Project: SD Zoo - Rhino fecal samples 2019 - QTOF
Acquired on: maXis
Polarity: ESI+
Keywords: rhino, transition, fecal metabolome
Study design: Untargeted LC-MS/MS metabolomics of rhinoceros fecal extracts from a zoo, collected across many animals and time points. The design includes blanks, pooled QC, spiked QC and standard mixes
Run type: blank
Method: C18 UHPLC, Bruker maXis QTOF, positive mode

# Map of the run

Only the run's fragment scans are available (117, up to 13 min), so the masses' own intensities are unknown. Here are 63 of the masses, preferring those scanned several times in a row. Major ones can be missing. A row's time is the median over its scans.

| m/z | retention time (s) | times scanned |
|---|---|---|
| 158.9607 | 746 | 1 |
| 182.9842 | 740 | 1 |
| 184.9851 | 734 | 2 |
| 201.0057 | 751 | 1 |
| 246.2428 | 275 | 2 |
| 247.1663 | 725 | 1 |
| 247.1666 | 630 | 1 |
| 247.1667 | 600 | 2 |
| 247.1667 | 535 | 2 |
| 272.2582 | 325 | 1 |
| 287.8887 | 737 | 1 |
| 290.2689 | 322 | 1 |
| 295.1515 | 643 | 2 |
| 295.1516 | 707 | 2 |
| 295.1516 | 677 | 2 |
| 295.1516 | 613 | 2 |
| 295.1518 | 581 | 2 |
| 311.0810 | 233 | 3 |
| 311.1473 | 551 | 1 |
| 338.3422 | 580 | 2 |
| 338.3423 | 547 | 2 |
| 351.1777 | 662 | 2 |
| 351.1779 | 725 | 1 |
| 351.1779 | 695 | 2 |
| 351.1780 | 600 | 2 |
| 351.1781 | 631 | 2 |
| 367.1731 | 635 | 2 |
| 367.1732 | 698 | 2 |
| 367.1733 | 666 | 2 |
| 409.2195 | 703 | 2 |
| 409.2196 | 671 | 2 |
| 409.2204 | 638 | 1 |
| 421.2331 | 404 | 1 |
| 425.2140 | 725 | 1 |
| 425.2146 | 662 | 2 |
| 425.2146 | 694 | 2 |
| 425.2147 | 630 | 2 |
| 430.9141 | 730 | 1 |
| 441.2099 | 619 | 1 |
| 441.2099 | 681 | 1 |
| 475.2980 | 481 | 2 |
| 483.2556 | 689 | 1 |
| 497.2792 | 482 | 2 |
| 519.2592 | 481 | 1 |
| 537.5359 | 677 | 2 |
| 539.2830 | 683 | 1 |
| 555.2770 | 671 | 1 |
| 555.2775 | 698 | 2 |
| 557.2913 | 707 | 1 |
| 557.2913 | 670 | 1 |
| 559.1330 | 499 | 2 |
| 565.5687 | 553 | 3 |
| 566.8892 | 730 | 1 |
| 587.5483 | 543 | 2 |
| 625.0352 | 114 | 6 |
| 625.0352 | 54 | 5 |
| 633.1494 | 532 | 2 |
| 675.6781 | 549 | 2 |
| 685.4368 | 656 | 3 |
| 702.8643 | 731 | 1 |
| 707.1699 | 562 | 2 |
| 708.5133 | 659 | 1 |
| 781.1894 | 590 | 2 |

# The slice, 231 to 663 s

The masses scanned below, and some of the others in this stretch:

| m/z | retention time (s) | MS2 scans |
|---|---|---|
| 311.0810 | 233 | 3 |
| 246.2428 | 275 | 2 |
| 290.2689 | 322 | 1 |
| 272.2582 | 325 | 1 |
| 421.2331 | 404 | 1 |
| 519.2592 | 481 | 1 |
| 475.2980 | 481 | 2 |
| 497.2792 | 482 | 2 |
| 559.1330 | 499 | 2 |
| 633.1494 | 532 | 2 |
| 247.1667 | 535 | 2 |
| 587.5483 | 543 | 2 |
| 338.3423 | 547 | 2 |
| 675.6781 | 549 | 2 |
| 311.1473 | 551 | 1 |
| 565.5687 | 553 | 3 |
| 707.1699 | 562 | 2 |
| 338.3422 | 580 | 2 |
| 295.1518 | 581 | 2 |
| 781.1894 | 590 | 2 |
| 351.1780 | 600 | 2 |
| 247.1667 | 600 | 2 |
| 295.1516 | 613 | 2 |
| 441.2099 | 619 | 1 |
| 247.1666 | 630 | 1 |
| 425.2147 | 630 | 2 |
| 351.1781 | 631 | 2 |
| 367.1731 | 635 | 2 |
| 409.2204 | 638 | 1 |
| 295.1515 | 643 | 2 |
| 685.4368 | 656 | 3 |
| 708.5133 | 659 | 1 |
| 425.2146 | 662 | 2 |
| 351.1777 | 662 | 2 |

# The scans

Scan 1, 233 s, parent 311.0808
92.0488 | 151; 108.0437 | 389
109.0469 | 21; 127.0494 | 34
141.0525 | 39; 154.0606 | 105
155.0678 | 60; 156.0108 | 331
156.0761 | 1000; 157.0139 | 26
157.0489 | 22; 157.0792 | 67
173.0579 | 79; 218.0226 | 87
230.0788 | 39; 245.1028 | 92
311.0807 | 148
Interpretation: Likely Sulfadimethoxine, COc1cc(NS(=O)(=O)c2ccc(N)cc2)nc(OC)n1 (C12H14N4O4S, [M+H]+). Estimated probability 0.79. Likely class: Benzene and substituted derivatives.
Chance of each structure for C12H14N4O4S [M+H]+:
- Sulfadimethoxine, COc1cc(NS(=O)(=O)c2ccc(N)cc2)nc(OC)n1: 0.79
- sulphamoprine, COc1cc(OC)nc(NS(=O)(=O)c2ccc(N)cc2)n1: 0.09
- Sulfadoxine, COc1ncnc(NS(=O)(=O)c2ccc(N)cc2)c1OC: 0.05
- not listed: 0.07
Peaks:
- 92.0488: C6H6N+ (piece *c1ccc(N)cc1)
- 108.0437: C6H6NO+
- 154.0606: C6H8N3O2+ (piece *Nc1cc(OC)nc(OC)n1)
- 156.0108: C6H6NO2S+ (piece *S(=O)(=O)c1ccc(N)cc1)
- 156.0761: C6H10N3O2+ (piece *Nc1cc(OC)nc(OC)n1)
- 218.0226: C6H8N3O4S+ (piece *S(=O)(=O)Nc1cc(OC)nc(OC)n1)
- 245.1028: C12H13N4O2+ loss of H2O2S
- 311.0807: precursor

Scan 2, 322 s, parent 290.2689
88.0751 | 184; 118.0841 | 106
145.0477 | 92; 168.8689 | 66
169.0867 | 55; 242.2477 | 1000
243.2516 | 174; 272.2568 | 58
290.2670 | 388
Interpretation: Likely formula C16H35NO3 ([M+H]+, ion C16H36NO3+). Estimated probability 0.81. Likely class: Organonitrogen compounds.
Chance of each structure for C16H35NO3 [M+H]+:
- N,N-bis(2-hydroxyethyl)dodecan-1-amine oxide, CCCCCCCCCCCC[N+]([O-])(CCO)CCO: 0.46
- not listed: 0.54
Peaks:
- 88.0751: C4H10NO+
- 242.2477: C15H32NO+ loss of CH4O2
- 272.2568: C16H34NO2+ loss of H2O
- 290.2670: precursor

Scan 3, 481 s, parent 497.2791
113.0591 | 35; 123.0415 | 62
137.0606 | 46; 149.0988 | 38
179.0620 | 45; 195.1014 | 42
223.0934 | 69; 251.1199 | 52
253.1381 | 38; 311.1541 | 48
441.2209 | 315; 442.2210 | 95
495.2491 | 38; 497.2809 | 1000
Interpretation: The ion is C28H43NaO4P+. Another ion of the same compound would help confirm this.

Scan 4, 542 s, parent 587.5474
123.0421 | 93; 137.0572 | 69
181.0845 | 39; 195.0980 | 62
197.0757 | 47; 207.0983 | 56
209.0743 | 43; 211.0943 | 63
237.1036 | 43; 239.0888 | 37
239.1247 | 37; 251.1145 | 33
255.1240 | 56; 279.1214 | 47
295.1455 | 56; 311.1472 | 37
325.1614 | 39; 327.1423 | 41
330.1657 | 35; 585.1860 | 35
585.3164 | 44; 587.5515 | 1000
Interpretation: Tentative composition C36H72N2NaO2+. Another ion of the same compound would help confirm this.

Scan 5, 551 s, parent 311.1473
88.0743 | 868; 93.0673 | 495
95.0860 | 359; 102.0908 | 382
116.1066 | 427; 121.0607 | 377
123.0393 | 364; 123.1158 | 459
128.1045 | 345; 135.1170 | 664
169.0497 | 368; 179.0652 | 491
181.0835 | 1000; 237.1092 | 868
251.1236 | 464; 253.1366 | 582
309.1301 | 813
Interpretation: Tentative composition C14H24NaO6+. A better scan would help confirm this. Estimated probability 0.69.
Peaks:
- 95.0860: C7H11+
- 135.1170: C10H15+ loss of C4H9NaO6
- 169.0497: C8H9O4+
- 251.1236: C12H20NaO4+ loss of C2H4O2

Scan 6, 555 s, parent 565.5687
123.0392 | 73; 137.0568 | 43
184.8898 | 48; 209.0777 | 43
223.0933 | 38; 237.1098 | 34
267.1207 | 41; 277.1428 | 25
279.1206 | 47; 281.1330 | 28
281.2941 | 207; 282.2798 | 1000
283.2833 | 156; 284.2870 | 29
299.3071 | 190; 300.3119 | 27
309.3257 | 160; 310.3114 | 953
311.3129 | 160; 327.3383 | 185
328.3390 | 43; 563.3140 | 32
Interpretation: [M+H]+ of C36H72N2O2; probably N-[2-(hexadecanoylamino)ethyl]octadecanamide, CCCCCCCCCCCCCCCCCC(=O)NCCNC(=O)CCCCCCCCCCCCCCC or a near isomer. Estimated probability 0.72.
Peaks:
- 281.2941: C18H37N2+
- 282.2798: C18H36NO+
- 299.3071: C18H39N2O+
- 309.3257: C20H41N2+
- 310.3114: C20H40NO+
- 327.3383: C20H43N2O+

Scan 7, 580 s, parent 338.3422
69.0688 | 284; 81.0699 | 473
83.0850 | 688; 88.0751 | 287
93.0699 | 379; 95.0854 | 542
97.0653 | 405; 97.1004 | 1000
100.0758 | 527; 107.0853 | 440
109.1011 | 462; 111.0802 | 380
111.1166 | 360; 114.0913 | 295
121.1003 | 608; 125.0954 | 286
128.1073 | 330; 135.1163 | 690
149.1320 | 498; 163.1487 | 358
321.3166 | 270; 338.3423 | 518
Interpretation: Likely formula C22H43NO ([M+H]+, ion C22H44NO+). Estimated probability 0.96. Likely class: Fatty Acyls.
Peaks:
- 69.0688: C5H9+
- 81.0699: C6H9+
- 83.0850: C6H11+
- 88.0751: C4H10NO+
- 93.0699: C7H9+
- 95.0854: C7H11+
- 97.0653: C6H9O+
- 97.1004: C7H13+
- 100.0758: C5H10NO+
- 107.0853: C8H11+
- 109.1011: C8H13+
- 111.0802: C7H11O+
- 111.1166: C8H15+
- 114.0913: C6H12NO+
- 121.1003: C9H13+
- 125.0954: C8H13O+
- 128.1073: C7H14NO+
- 135.1163: C10H15+
- 149.1320: C11H17+
- 163.1487: C12H19+
- 321.3166: C22H41O+ loss of NH3
- 338.3423: precursor

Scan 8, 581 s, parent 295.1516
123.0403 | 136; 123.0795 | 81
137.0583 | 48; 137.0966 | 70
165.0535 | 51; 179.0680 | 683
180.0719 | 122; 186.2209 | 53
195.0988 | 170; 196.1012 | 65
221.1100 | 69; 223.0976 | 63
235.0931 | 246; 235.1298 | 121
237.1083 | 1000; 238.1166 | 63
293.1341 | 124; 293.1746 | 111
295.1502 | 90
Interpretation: Tentative composition C14H24NaO5+. Estimated probability 0.80.
Chance of each structure for C14H24O5 [M+Na]+:
- 1,2-bis[(4S)-2,2-dimethyl-1,3-dioxolan-4-yl]but-3-en-2-ol, C=CC(O)(CC1COC(C)(C)O1)C1COC(C)(C)O1: 0.16
- not listed: 0.84
Peaks:
- 123.0795: C8H11O+ loss of C6H13NaO4
- 137.0966: C9H13O+ loss of C5H11NaO4
- 165.0535: C7H10NaO3+ loss of C7H14O2
- 235.0931: C11H16NaO4+ loss of C3H8O

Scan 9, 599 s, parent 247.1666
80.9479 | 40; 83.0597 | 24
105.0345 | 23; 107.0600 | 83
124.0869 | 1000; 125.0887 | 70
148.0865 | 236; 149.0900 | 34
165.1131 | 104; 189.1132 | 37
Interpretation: Tentative composition C12H19N6+. Estimated probability 0.74.
Peaks:
- 107.0600: C6H7N2+ loss of C6H12N4
- 124.0869: C6H10N3+ loss of C6H9N3
- 148.0865: C8H10N3+ loss of C4H9N3
- 165.1131: C8H13N4+ loss of C4H6N2

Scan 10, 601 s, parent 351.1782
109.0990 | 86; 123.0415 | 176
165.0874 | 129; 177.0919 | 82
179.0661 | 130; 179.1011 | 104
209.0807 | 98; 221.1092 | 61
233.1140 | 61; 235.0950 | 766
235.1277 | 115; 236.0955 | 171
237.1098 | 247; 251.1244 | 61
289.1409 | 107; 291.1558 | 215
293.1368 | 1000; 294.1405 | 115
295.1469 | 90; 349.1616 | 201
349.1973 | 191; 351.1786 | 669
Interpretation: Likely formula C17H28O6 ([M+Na]+, ion C17H28NaO6+). Estimated probability 0.82.
Peaks:
- 165.0874: C8H14NaO2+ loss of C9H14O4
- 177.0919: C11H13O2+
- 233.1140: C12H18NaO3+ loss of C5H10O3
- 235.0950: C11H16NaO4+ loss of C6H12O2
- 251.1244: C12H20NaO4+ loss of C5H8O2
- 289.1409: C15H22NaO4+ loss of C2H6O2
- 291.1558: C15H24NaO4+ loss of C2H4O2
- 351.1786: precursor

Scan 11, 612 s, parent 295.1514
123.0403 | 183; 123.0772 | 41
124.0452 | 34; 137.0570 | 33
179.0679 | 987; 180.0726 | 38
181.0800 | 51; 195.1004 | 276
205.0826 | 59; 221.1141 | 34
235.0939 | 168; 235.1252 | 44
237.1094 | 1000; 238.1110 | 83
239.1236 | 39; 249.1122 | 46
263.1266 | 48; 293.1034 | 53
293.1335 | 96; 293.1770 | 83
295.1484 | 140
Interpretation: Tentative composition C14H24NaO5+. Estimated probability 0.80.
Chance of each structure for C14H24O5 [M+Na]+:
- 1,2-bis[(4S)-2,2-dimethyl-1,3-dioxolan-4-yl]but-3-en-2-ol, C=CC(O)(CC1COC(C)(C)O1)C1COC(C)(C)O1: 0.16
- not listed: 0.84
Peaks:
- 123.0772: C6H12NaO+ loss of C8H12O4
- 205.0826: C10H14NaO3+ loss of C4H10O2
- 235.0939: C11H16NaO4+ loss of C3H8O
- 263.1266: C13H20NaO4+ loss of CH4O

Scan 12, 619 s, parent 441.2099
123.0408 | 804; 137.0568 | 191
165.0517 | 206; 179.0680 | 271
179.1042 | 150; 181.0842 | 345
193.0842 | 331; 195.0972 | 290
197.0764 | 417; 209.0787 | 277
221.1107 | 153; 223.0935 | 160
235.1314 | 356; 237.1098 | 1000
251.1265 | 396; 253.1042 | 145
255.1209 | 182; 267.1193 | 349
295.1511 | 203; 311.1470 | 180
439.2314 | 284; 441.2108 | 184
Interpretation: No confident match or formula.

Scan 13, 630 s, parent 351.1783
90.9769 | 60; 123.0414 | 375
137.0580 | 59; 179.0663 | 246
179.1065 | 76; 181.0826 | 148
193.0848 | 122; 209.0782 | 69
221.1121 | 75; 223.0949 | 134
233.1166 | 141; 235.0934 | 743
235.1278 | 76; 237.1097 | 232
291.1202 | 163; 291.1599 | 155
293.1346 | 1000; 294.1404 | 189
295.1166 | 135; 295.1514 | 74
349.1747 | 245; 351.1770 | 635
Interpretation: Likely formula C17H28O6 ([M+Na]+, ion C17H28NaO6+). Estimated probability 0.82.
Peaks:
- 179.1065: C11H15O2+ loss of C6H13NaO4
- 235.0934: C11H16NaO4+ loss of C6H12O2
- 291.1202: C14H20NaO5+ loss of C3H8O
- 291.1599: C17H23O4+
- 293.1346: C14H22NaO5+ loss of C3H6O
- 295.1166: C13H20NaO6+ loss of C4H8

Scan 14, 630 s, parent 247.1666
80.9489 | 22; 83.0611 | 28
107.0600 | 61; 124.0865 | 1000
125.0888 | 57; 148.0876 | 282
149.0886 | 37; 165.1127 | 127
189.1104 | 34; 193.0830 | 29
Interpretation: Tentative composition C12H19N6+. Estimated probability 0.74.
Peaks:
- 107.0600: C6H7N2+ loss of C6H12N4
- 124.0865: C6H10N3+ loss of C6H9N3
- 148.0876: C8H10N3+ loss of C4H9N3
- 165.1127: C8H13N4+ loss of C4H6N2

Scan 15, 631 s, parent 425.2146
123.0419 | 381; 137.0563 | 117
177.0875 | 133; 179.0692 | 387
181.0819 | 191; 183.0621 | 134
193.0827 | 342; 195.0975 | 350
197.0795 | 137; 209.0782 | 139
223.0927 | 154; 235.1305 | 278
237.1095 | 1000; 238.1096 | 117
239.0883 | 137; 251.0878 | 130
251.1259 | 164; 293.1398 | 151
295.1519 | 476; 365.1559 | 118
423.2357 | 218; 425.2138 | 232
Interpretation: Likely formula C20H34O8 ([M+Na]+, ion C20H34NaO8+). Estimated probability 0.89.
Peaks:
- 177.0875: C9H14NaO2+
- 183.0621: C7H12NaO4+
- 193.0827: C9H14NaO3+
- 223.0927: C10H16NaO4+
- 239.0883: C10H16NaO5+ loss of C10H18O3
- 251.0878: C11H16NaO5+ loss of C9H18O3
- 251.1259: C12H20NaO4+ loss of C8H14O4
- 365.1559: C17H26NaO7+ loss of C3H8O
- 425.2138: precursor

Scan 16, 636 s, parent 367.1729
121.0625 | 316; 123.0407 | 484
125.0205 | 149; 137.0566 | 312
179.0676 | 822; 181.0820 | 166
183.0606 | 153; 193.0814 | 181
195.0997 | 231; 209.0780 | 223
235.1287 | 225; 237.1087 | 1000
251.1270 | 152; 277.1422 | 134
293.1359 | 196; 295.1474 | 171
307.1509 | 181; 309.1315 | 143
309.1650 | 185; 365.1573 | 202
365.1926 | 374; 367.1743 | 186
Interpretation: Likely formula C17H28O7 ([M+Na]+, ion C17H28NaO7+). Estimated probability 0.81.
Peaks:
- 121.0625: C6H10NaO+
- 125.0205: C4H6NaO3+
- 293.1359: C14H22NaO5+ loss of C3H6O2
- 307.1509: C15H24NaO5+ loss of C2H4O2
- 309.1650: C15H26NaO5+ loss of C2H2O2
- 367.1743: precursor

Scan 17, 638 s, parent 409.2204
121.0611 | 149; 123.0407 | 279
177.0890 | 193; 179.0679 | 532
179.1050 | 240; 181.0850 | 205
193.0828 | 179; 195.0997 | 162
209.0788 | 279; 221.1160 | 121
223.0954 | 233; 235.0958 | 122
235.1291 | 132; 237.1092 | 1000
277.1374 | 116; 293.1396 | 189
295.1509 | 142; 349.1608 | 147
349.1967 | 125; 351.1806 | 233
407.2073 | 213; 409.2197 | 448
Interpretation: Ranked ion formulas (unconfirmed): C20H34NaO7+ 0.15. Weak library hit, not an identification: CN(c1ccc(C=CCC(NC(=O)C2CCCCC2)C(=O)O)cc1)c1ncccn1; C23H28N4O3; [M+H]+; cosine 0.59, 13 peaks.

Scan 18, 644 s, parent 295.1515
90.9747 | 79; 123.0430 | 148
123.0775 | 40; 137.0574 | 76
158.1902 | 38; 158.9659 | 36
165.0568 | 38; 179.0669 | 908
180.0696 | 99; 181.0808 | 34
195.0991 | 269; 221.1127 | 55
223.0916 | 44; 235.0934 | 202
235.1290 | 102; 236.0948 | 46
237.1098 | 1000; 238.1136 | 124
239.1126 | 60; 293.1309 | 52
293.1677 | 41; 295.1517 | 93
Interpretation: Tentative composition C14H24NaO5+. Estimated probability 0.80.
Chance of each structure for C14H24O5 [M+Na]+:
- 1,2-bis[(4S)-2,2-dimethyl-1,3-dioxolan-4-yl]but-3-en-2-ol, C=CC(O)(CC1COC(C)(C)O1)C1COC(C)(C)O1: 0.16
- not listed: 0.84
Peaks:
- 123.0775: C6H12NaO+ loss of C8H12O4
- 235.0934: C11H16NaO4+ loss of C3H8O

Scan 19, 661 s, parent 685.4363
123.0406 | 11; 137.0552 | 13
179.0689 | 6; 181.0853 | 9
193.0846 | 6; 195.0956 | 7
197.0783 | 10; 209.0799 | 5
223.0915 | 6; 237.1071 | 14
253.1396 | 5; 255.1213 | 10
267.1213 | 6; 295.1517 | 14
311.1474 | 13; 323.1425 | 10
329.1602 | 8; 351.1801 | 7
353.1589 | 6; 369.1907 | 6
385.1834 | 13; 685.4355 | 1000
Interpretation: The ion is C42H63NaO4P+. Another ion of the same compound would help confirm this.

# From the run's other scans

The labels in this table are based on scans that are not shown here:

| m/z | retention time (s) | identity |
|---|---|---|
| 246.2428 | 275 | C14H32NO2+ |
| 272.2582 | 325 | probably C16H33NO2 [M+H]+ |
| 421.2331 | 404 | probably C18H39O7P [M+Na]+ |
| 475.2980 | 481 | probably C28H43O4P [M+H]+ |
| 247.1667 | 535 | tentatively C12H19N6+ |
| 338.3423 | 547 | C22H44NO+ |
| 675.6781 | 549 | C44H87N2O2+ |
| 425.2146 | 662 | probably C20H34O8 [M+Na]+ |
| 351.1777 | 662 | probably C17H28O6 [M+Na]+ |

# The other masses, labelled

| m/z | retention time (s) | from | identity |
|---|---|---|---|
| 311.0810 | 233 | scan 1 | likely Sulfadimethoxine, C12H14N4O4S [M+H]+, often an added standard |
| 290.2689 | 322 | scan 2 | probably C16H35NO3 [M+H]+ |
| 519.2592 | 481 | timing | probably [M+2Na-H]+ of the molecule that gives 475.2980 (C28H43O4P) |
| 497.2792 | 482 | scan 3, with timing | probably [M+Na]+ of the molecule that gives 475.2980 (C28H43O4P) |
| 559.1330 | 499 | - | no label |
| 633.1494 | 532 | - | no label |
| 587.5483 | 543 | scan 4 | tentatively C36H72N2NaO2+ |
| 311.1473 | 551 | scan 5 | tentatively C14H24NaO6+ |
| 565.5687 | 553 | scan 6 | likely N-[2-(hexadecanoylamino)ethyl]octadecanamide or an isomer, C36H72N2O2 [M+H]+, usually a lab contaminant |
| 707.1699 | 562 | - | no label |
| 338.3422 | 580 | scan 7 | probably C22H43NO [M+H]+ |
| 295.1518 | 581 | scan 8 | tentatively C14H24NaO5+ |
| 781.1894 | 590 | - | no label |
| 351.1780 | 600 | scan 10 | probably C17H28O6 [M+Na]+ |
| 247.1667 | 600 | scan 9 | tentatively C12H19N6+ |
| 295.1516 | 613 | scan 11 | tentatively C14H24NaO5+ |
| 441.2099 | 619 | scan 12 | no label |
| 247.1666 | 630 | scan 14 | tentatively C12H19N6+ |
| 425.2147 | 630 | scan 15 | probably C20H34O8 [M+Na]+ |
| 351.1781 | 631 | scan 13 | probably C17H28O6 [M+Na]+ |
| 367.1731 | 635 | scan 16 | probably C17H28O7 [M+Na]+ |
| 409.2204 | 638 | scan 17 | no label |
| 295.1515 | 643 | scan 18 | tentatively C14H24NaO5+ |
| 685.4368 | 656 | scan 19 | probably C42H63NaO4P+ |
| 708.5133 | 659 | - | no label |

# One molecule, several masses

- At 481 s, 3 masses probably come from one molecule, C28H43O4P: 475.2980 [M+H]+, 497.2792 [M+Na]+ and 519.2592 [M+2Na-H]+.